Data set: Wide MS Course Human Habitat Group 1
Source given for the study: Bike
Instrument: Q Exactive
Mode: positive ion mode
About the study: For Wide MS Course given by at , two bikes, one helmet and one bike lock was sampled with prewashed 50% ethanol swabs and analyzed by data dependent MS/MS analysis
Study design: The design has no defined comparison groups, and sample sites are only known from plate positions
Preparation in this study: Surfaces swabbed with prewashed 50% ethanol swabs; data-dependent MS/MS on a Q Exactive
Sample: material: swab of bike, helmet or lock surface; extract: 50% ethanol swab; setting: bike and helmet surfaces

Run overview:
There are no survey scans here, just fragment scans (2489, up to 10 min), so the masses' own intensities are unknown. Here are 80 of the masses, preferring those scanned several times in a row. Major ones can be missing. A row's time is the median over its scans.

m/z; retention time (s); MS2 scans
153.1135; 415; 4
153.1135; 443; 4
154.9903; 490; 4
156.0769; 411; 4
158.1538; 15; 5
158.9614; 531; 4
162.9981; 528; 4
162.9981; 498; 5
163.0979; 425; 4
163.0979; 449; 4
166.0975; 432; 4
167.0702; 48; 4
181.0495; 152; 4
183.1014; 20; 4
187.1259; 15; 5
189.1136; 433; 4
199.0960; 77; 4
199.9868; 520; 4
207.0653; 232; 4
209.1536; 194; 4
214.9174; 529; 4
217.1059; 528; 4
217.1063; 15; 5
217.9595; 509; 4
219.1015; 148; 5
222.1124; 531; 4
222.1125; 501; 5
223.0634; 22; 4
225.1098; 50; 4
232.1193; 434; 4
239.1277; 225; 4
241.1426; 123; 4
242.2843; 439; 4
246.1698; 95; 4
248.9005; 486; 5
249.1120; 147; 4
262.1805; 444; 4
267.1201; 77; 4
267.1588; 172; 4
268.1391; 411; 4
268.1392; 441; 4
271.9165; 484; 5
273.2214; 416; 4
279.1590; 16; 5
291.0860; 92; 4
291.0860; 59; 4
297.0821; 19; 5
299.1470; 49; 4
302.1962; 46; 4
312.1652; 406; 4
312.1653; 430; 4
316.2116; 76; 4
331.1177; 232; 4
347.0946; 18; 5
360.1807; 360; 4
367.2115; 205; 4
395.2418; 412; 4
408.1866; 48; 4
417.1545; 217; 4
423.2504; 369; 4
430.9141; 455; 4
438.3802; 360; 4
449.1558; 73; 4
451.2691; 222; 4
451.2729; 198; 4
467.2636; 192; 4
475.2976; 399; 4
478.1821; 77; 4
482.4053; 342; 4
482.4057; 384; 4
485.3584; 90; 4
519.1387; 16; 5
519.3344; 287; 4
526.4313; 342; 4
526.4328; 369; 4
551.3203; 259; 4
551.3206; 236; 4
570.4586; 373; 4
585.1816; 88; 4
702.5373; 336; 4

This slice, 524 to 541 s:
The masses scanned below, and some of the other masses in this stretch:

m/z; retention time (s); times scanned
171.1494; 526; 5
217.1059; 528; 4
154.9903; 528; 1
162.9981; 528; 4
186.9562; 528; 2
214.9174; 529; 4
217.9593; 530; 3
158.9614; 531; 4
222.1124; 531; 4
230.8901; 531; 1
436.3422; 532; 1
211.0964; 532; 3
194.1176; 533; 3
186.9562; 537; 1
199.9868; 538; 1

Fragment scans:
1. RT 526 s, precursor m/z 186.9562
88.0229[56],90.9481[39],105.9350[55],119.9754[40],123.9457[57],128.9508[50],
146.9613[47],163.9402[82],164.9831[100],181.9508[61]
Reads as inorganic or metal-containing ion. (p = 0.80)

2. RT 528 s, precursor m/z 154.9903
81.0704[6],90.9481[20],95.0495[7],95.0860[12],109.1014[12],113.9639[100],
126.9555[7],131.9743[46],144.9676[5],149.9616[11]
Reads as inorganic or metal-containing ion. (p = 0.80)

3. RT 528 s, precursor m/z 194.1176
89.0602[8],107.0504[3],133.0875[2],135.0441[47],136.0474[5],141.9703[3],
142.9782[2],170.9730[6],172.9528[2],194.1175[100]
Best ion formula, uncertain: C11H16NO2+. This scan alone may not settle the call. (p = 0.89).
Annotated peaks: 135.0441 C8H7O2+ (C3H9N lost) | 194.1175 precursor

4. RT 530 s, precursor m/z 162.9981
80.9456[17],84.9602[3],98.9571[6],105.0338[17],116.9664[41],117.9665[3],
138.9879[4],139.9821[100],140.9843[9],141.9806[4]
Reads as inorganic or metal-containing ion. (p = 0.80)

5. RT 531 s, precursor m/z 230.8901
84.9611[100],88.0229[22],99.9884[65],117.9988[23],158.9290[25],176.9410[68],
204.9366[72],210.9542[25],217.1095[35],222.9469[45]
Reads as inorganic or metal-containing ion. (p = 0.80)

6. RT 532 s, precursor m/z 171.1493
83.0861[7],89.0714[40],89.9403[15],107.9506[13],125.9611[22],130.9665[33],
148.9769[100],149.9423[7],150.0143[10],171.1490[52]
Best ion formula, uncertain: C9H19N2O+. This spectrum alone may not be enough to confirm it. Much of the strong signal is not assigned to this ion.

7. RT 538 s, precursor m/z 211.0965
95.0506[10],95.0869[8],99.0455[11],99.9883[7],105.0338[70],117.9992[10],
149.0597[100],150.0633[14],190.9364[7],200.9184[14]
Tentatively 2-(2-Hydroxyethoxy)ethyl benzoate, O=C(OCCOCCO)c1ccccc1 (C11H14O4, [M+H]+). (p = 0.55). Likely class: Benzene and substituted derivatives.
Annotated peaks: 105.0338 C7H5O+ | 149.0597 C9H9O2+ (C2H6O2 lost)
Ranked candidates for C11H14O4 [M+H]+: 2-(2-Hydroxyethoxy)ethyl benzoate, O=C(OCCOCCO)c1ccccc1, p=0.55 | none of these, p=0.45

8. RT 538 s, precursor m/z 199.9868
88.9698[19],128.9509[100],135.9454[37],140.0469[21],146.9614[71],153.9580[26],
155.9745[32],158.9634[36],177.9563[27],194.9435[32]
Reads as inorganic or metal-containing ion. (p = 0.80)

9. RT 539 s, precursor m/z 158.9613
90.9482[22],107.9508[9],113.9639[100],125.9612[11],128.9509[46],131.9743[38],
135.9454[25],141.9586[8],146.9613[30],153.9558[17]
Reads as salt cluster ion. (p = 0.80)

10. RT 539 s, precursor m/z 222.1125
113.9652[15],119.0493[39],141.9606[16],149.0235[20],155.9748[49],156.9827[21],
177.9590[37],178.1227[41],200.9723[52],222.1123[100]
Best ion formula, uncertain: C12H16NO3+. Much of the strong signal is not assigned to this ion.

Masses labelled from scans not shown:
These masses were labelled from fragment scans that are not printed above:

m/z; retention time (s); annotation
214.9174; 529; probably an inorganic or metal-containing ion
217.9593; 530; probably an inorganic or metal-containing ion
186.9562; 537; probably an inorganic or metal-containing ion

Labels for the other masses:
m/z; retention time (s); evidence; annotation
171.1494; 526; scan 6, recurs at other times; tentatively C9H19N2O+ (the spectrum may be mixed) (perhaps background, or a peak's tail)
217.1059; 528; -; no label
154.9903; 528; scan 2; probably an inorganic or metal-containing ion
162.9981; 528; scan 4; probably an inorganic or metal-containing ion
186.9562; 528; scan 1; probably an inorganic or metal-containing ion
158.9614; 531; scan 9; probably a salt cluster ion
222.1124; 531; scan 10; tentatively C12H16NO3+ (the spectrum may be mixed)
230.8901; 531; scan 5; probably an inorganic or metal-containing ion
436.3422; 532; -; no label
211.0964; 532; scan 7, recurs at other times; tentatively 2-(2-Hydroxyethoxy)ethyl benzoate, C11H14O4 [M+H]+, usually a lab contaminant (perhaps background, or a peak's tail)
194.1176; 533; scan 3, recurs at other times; tentatively C11H16NO2+ (perhaps background, or a peak's tail)
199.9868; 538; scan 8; probably an inorganic or metal-containing ion